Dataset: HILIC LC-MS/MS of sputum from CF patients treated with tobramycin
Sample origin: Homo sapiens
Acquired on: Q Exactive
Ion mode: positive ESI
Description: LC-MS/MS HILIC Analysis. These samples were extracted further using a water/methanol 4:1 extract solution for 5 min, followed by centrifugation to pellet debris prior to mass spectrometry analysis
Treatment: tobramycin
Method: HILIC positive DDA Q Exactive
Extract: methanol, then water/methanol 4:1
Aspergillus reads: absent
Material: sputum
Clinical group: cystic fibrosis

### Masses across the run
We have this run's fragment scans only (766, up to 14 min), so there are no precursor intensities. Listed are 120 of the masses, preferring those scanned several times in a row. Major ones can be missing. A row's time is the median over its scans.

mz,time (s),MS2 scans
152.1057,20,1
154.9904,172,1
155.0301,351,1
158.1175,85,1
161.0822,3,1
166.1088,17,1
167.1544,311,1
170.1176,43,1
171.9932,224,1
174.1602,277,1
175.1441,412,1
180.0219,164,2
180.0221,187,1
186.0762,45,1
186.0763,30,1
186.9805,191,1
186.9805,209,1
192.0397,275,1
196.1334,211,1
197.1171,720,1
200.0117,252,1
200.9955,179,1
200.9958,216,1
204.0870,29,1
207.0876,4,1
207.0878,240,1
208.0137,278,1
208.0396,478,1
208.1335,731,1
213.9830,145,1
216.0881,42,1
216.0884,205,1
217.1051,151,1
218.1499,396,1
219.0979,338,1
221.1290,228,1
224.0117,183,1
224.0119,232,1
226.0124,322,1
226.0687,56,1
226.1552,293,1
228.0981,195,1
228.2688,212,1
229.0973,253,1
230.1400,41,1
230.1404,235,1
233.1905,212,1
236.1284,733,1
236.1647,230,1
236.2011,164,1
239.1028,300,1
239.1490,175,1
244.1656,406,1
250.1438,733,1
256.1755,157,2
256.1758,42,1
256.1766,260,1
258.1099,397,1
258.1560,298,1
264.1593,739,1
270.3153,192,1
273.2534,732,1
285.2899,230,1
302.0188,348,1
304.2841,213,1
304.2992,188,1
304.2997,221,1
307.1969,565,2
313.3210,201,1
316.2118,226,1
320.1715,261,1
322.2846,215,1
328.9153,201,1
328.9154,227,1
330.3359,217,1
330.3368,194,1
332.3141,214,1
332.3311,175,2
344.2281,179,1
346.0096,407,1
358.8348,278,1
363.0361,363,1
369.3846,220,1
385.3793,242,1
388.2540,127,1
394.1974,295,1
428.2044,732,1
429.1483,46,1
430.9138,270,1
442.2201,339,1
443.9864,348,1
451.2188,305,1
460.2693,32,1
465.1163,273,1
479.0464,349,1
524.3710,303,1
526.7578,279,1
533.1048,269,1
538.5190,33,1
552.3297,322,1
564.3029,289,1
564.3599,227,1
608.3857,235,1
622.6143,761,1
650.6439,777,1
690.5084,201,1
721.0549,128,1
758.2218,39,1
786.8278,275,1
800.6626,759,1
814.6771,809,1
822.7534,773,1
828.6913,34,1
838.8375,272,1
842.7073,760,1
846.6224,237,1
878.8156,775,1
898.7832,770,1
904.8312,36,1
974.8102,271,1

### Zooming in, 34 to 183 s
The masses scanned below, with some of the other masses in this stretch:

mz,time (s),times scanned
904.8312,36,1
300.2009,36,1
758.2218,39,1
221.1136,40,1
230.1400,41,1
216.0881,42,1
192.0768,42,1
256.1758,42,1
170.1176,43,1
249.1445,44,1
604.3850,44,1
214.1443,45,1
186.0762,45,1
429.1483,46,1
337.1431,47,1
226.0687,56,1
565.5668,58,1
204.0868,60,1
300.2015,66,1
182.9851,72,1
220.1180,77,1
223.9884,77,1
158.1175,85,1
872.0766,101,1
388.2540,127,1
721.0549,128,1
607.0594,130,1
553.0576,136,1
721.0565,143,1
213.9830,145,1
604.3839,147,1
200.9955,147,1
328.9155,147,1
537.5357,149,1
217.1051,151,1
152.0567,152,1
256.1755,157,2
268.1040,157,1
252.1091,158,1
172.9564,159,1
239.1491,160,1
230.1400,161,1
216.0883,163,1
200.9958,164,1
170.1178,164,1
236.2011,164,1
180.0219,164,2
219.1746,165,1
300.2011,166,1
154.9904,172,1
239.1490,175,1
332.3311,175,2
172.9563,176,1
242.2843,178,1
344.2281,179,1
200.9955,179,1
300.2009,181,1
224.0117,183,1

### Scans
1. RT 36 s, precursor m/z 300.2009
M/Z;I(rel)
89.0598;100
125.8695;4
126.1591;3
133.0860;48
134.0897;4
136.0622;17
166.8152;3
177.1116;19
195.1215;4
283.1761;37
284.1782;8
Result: [M+NH4]+ of C12H26O7, probably Hexaethylene glycol, OCCOCCOCCOCCOCCOCCO. Confidence 0.71.
Peak formulas, by exact mass:
- 283.1761 C12H27O7+ (NH3 lost)
- 133.0860 C6H13O3+ (piece *CCOCCOCCO)
- 89.0598 C4H9O2+ (piece *CCOCCO)
Ranked candidates for C12H26O7 [M+NH4]+:
- Hexaethylene glycol, OCCOCCOCCOCCOCCOCCO (71%)
- other (29%)

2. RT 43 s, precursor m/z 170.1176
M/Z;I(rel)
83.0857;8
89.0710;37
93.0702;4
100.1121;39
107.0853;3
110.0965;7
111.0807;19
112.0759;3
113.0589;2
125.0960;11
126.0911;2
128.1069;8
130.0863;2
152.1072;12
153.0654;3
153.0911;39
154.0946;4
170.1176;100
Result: Likely formula C9H15NO2 ([M+H]+, ion C9H16NO2+). Confidence 0.85.
Peak formulas, by exact mass:
- 170.1176 precursor
- 153.0911 C9H13O2+ (NH3 lost)
- 152.1072 C9H14NO+ (H2O lost)
- 130.0863 C6H12NO2+ (C3H4 lost)
- 128.1069 C7H14NO+ (C2H2O lost)
- 126.0911 C7H12NO+ (C2H4O lost)
- 125.0960 C8H13O+ (CH3NO lost)
- 113.0589 C6H9O2+ (C3H7N lost)
- 112.0759 C6H10NO+ (C3H6O lost)
- 111.0807 C7H11O+ (C2H5NO lost)
- 110.0965 C7H12N+ (C2H4O2 lost)
- 107.0853 C8H11+ (CH5NO2 lost)
- 100.1121 C6H14N+ (C3H2O2 lost)
- 93.0702 C7H9+ (C2H7NO2 lost)
- 83.0857 C6H11+ (C3H5NO2 lost)

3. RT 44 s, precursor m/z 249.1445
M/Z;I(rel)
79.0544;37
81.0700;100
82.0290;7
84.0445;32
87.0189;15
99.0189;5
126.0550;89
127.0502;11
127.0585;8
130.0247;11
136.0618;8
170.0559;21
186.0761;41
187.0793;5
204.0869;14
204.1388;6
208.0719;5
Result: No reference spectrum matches. Ranked ion formulas (unconfirmed): C10H21N2O5+ 0.42. Mass differences fit C2H7N to 204.0869. Fragments with one fitting formula: 84.0445 C4H6NO+, 81.0700 C6H9+, 79.0544 C6H7+.

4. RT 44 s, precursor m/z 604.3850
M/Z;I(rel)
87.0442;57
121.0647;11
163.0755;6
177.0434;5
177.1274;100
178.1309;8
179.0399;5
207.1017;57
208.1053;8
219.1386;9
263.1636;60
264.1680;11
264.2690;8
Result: [M+NH4]+ of C34H50O8, probably Cc1cc(CCC(=O)OCCOCCOCCOC(=O)CCc2cc(C)c(O)c(C(C)(C)C)c2)cc(C(C)(C)C)c1O. Confidence 0.85. Likely class: Benzene and substituted derivatives.
Peak formulas, by exact mass:
- 264.2690 C18H34N+
- 263.1636 C16H23O3+ (piece *CCOC(=O)CCc1cc(C)c(O)c(C(C)(C)C)c1)
- 219.1386 C14H19O2+ (piece *C(=O)CCc1cc(C)c(O)c(C(C)(C)C)c1)
- 207.1017 C12H15O3+
- 177.1274 C12H17O+ (piece *Cc1cc(C)c(O)c(C(C)(C)C)c1)
- 163.0755 C10H11O2+
- 121.0647 C8H9O+
- 87.0442 C4H7O2+
Ranked candidates for C34H50O8 [M+NH4]+:
- Cc1cc(CCC(=O)OCCOCCOCCOC(=O)CCc2cc(C)c(O)c(C(C)(C)C)c2)cc(C(C)(C)C)c1O (85%)
- other (15%)

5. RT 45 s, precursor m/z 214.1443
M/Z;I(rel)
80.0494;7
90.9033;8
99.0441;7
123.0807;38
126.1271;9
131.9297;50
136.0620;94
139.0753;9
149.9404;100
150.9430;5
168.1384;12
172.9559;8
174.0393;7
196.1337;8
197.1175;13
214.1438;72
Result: Tentative composition C11H20NO3+. The call may need more than this one scan. Much of the strong signal is not assigned to this ion.

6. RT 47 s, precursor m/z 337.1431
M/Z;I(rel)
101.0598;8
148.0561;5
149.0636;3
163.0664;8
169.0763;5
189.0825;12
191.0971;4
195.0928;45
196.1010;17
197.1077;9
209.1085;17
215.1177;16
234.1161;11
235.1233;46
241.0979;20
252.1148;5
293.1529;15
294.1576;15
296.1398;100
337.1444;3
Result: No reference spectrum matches. Ranked ion formulas (unconfirmed): C13H25N2O6S+ 0.08. Mass differences fit CO2 to 293.1529. Fragments with one fitting formula: 101.0598 C5H9O2+.

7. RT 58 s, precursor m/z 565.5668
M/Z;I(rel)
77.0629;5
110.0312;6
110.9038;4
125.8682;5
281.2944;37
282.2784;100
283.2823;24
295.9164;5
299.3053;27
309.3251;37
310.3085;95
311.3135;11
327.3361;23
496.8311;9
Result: Tentative composition C36H73N2O2+. The call may need more than this one scan. Confidence 0.83.
Peak formulas, by exact mass:
- 327.3361 C20H43N2O+
- 309.3251 C20H41N2+
- 299.3053 C18H39N2O+
- 282.2784 C18H36NO+
- 281.2944 C18H37N2+
Ranked candidates for C36H72N2O2 [M+H]+:
- N-[2-(hexadecanoylamino)ethyl]octadecanamide, CCCCCCCCCCCCCCCCCC(=O)NCCNC(=O)CCCCCCCCCCCCCCC (11%)
- CCCCCCCCCCCCCCCC(=O)NCCN(CC)C(=O)CCCCCCCCCCCCCCC (in silico) (5%)
- other (84%)

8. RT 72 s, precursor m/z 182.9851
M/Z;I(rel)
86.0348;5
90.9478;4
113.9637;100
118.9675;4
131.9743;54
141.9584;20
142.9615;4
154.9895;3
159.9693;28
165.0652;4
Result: Likely inorganic or metal-containing ion. Confidence 0.80.

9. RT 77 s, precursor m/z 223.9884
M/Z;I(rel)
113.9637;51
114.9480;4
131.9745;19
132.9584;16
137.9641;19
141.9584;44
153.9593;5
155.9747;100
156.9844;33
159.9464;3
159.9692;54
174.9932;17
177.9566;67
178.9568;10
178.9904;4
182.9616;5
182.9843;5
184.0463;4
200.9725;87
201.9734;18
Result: Likely inorganic or metal-containing ion. Confidence 0.80.

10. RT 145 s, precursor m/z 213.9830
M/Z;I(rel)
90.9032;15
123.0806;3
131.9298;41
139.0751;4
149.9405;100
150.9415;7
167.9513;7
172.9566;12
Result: Likely inorganic or metal-containing ion. Confidence 0.80.

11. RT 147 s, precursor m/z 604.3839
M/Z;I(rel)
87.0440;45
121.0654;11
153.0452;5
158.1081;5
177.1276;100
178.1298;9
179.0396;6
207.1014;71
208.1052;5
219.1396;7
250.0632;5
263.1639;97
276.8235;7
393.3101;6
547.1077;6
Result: [M+NH4]+ of C34H50O8, probably Cc1cc(CCC(=O)OCCOCCOCCOC(=O)CCc2cc(C)c(O)c(C(C)(C)C)c2)cc(C(C)(C)C)c1O. Confidence 0.84.
Peak formulas, by exact mass:
- 263.1639 C16H23O3+ (piece *CCOC(=O)CCc1cc(C)c(O)c(C(C)(C)C)c1)
- 207.1014 C12H15O3+
- 177.1276 C12H17O+ (piece *Cc1cc(C)c(O)c(C(C)(C)C)c1)
- 121.0654 C8H9O+
- 87.0440 C4H7O2+
Ranked candidates for C34H50O8 [M+NH4]+:
- Cc1cc(CCC(=O)OCCOCCOCCOC(=O)CCc2cc(C)c(O)c(C(C)(C)C)c2)cc(C(C)(C)C)c1O (84%)
- other (16%)

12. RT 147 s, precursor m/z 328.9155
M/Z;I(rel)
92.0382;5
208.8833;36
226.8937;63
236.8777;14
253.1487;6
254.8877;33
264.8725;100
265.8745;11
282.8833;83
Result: Likely inorganic or metal-containing ion. Confidence 0.80.

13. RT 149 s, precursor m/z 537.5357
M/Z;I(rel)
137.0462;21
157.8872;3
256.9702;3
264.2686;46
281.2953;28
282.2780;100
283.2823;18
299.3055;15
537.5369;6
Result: Tentative composition C34H69N2O2+. Confidence 0.63.
Peak formulas, by exact mass:
- 537.5369 precursor
- 299.3055 C18H39N2O+
- 282.2780 C18H36NO+
- 281.2953 C18H37N2+
- 264.2686 C18H34N+
Ranked candidates for C34H68N2O2 [M+H]+:
- N-[2-(hexadecanoylamino)ethyl]hexadecanamide, CCCCCCCCCCCCCCCC(=O)NCCNC(=O)CCCCCCCCCCCCCCC (22%)
- N-(2-aminoethyl)-N-hexadecanoylhexadecanamide, CCCCCCCCCCCCCCCC(=O)N(CCN)C(=O)CCCCCCCCCCCCCCC (4%)
- other (74%)

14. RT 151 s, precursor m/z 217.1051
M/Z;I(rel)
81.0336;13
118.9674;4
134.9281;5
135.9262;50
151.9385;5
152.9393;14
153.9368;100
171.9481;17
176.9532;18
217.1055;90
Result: Likely inorganic or metal-containing ion. Confidence 0.80.

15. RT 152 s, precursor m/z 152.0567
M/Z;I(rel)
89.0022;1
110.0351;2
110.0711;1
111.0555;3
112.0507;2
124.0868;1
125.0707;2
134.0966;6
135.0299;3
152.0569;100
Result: Tentative composition C5H6N5O+.

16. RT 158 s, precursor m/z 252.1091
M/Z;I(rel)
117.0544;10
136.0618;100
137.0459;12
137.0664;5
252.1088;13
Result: [M+H]+ of C10H13N5O3; best candidate, uncertain: Deoxyadenosine, Nc1ncnc2c1ncn2C1CC(O)C(CO)O1. Confidence 0.55.
Peak formulas, by exact mass:
- 252.1088 precursor
- 137.0459 C5H5N4O+
- 136.0618 C5H6N5+
- 117.0544 C5H9O3+
Ranked candidates for C10H13N5O3 [M+H]+:
- Deoxyadenosine, Nc1ncnc2c1ncn2C1CC(O)C(CO)O1 (55%)
- 5'-deoxyadenosine, CC1OC(n2cnc3c(N)ncnc32)C(O)C1O (5%)
- other (40%)

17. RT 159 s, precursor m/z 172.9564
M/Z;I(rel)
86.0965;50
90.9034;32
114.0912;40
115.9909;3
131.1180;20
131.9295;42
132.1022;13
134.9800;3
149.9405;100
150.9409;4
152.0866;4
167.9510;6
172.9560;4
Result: Likely inorganic or metal-containing ion. Confidence 0.80.

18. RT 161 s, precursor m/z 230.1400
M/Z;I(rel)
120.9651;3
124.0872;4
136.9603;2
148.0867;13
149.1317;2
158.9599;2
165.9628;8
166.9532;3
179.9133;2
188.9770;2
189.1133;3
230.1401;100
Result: Tentative composition C12H16N5+. This scan alone may not settle the call.

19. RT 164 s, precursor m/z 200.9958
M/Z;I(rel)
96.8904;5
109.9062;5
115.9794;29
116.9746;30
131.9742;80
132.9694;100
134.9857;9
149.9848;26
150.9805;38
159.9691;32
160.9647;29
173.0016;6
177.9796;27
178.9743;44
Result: Likely inorganic or metal-containing ion. Confidence 0.80.

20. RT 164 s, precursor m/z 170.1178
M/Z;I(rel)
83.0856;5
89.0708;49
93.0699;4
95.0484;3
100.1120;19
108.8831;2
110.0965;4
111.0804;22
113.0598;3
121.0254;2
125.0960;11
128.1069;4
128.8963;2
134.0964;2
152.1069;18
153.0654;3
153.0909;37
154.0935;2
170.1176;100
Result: Likely formula C9H15NO2 ([M+H]+, ion C9H16NO2+). Confidence 0.84.
Peak formulas, by exact mass:
- 170.1176 precursor
- 153.0909 C9H13O2+ (NH3 lost)
- 152.1069 C9H14NO+ (H2O lost)
- 134.0964 C9H12N+ (2 H2O lost)
- 128.1069 C7H14NO+ (C2H2O lost)
- 125.0960 C8H13O+ (CH3NO lost)
- 113.0598 C6H9O2+ (C3H7N lost)
- 111.0804 C7H11O+ (C2H5NO lost)
- 110.0965 C7H12N+ (C2H4O2 lost)
- 100.1120 C6H14N+ (C3H2O2 lost)
- 95.0484 C6H7O+ (C3H9NO lost)
- 93.0699 C7H9+ (C2H7NO2 lost)
- 83.0856 C6H11+ (C3H5NO2 lost)

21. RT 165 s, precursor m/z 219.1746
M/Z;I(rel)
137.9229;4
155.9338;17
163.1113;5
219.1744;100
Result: Tentative composition C15H23O+. This scan alone may not settle the call.

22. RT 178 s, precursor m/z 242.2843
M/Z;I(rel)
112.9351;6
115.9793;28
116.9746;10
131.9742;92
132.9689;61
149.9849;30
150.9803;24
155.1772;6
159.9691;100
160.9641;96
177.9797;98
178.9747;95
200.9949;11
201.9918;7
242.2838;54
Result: Likely inorganic or metal-containing ion. Confidence 0.80.

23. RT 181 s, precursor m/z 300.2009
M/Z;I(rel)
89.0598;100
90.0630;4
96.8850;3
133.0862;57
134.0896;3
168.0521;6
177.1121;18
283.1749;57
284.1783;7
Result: [M+NH4]+ of C12H26O7, probably Hexaethylene glycol, OCCOCCOCCOCCOCCOCCO. Confidence 0.71.
Peak formulas, by exact mass:
- 283.1749 C12H27O7+ (NH3 lost)
- 133.0862 C6H13O3+ (piece *CCOCCOCCO)
- 89.0598 C4H9O2+ (piece *CCOCCO)
Ranked candidates for C12H26O7 [M+NH4]+:
- Hexaethylene glycol, OCCOCCOCCOCCOCCOCCO (71%)
- other (29%)

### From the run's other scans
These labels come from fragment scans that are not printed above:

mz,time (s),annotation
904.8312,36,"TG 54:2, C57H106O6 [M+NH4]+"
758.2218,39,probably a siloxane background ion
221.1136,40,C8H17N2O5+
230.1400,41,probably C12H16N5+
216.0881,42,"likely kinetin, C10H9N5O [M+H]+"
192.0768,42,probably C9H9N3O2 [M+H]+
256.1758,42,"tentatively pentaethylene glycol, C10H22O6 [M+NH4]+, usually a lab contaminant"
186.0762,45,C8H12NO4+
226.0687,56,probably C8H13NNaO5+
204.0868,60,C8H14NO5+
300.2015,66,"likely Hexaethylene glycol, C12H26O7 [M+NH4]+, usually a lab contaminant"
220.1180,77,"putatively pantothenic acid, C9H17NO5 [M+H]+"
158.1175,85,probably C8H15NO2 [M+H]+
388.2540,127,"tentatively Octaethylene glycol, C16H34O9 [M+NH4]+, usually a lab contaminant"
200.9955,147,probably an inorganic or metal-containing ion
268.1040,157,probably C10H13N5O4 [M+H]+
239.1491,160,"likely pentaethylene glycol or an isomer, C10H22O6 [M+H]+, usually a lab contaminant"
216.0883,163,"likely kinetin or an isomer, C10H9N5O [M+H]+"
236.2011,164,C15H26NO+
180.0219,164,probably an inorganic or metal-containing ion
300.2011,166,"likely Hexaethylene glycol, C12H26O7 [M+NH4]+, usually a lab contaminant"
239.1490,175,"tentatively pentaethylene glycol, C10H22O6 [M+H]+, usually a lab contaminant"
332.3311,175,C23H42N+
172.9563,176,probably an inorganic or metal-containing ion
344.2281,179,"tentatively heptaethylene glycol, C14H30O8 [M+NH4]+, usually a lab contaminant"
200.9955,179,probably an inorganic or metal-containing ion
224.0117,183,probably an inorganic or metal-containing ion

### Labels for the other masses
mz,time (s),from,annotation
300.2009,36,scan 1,"likely Hexaethylene glycol, C12H26O7 [M+NH4]+, usually a lab contaminant"
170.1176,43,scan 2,probably C9H15NO2 [M+H]+
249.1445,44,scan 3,no label
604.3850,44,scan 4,"likely Cc1cc(CCC(=O)OCCOCCOCCOC(=O)CCc2cc(C)c(O)c(C(C)(C)C)c2)cc(C(C)(C)C)c1O, C34H50O8 [M+NH4]+, usually a lab contaminant"
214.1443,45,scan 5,tentatively C11H20NO3+ (the spectrum may be mixed)
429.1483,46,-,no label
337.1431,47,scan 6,no label
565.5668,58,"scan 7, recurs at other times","tentatively C36H73N2O2+ (perhaps background, or a peak's tail)"
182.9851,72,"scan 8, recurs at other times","probably an inorganic or metal-containing ion (perhaps background, or a peak's tail)"
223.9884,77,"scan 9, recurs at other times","probably an inorganic or metal-containing ion (perhaps background, or a peak's tail)"
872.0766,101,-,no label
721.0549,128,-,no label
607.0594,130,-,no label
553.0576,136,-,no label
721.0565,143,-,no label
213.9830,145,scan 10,probably an inorganic or metal-containing ion
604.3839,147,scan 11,"likely Cc1cc(CCC(=O)OCCOCCOCCOC(=O)CCc2cc(C)c(O)c(C(C)(C)C)c2)cc(C(C)(C)C)c1O, C34H50O8 [M+NH4]+, usually a lab contaminant"
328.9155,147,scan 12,probably an inorganic or metal-containing ion
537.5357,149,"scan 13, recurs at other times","tentatively C34H69N2O2+ (perhaps background, or a peak's tail)"
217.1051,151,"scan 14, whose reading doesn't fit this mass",no label
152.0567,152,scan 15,tentatively C5H6N5O+
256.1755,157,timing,"probably [M+NH4]+ of the molecule that gives 239.1491 (likely pentaethylene glycol or an isomer), usually a lab contaminant"
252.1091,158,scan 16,"tentatively Deoxyadenosine, C10H13N5O3 [M+H]+"
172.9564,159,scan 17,probably an inorganic or metal-containing ion
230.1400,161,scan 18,tentatively C12H16N5+
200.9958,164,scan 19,probably an inorganic or metal-containing ion
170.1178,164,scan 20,probably C9H15NO2 [M+H]+
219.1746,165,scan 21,tentatively C15H23O+
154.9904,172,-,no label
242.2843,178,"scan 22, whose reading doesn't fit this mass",no label
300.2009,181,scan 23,"likely Hexaethylene glycol, C12H26O7 [M+NH4]+, usually a lab contaminant"

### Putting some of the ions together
- At 160 s, 2 masses probably come from one molecule, likely pentaethylene glycol or an isomer (C10H22O6), usually a lab contaminant: 239.1491 [M+H]+ and 256.1755 [M+NH4]+.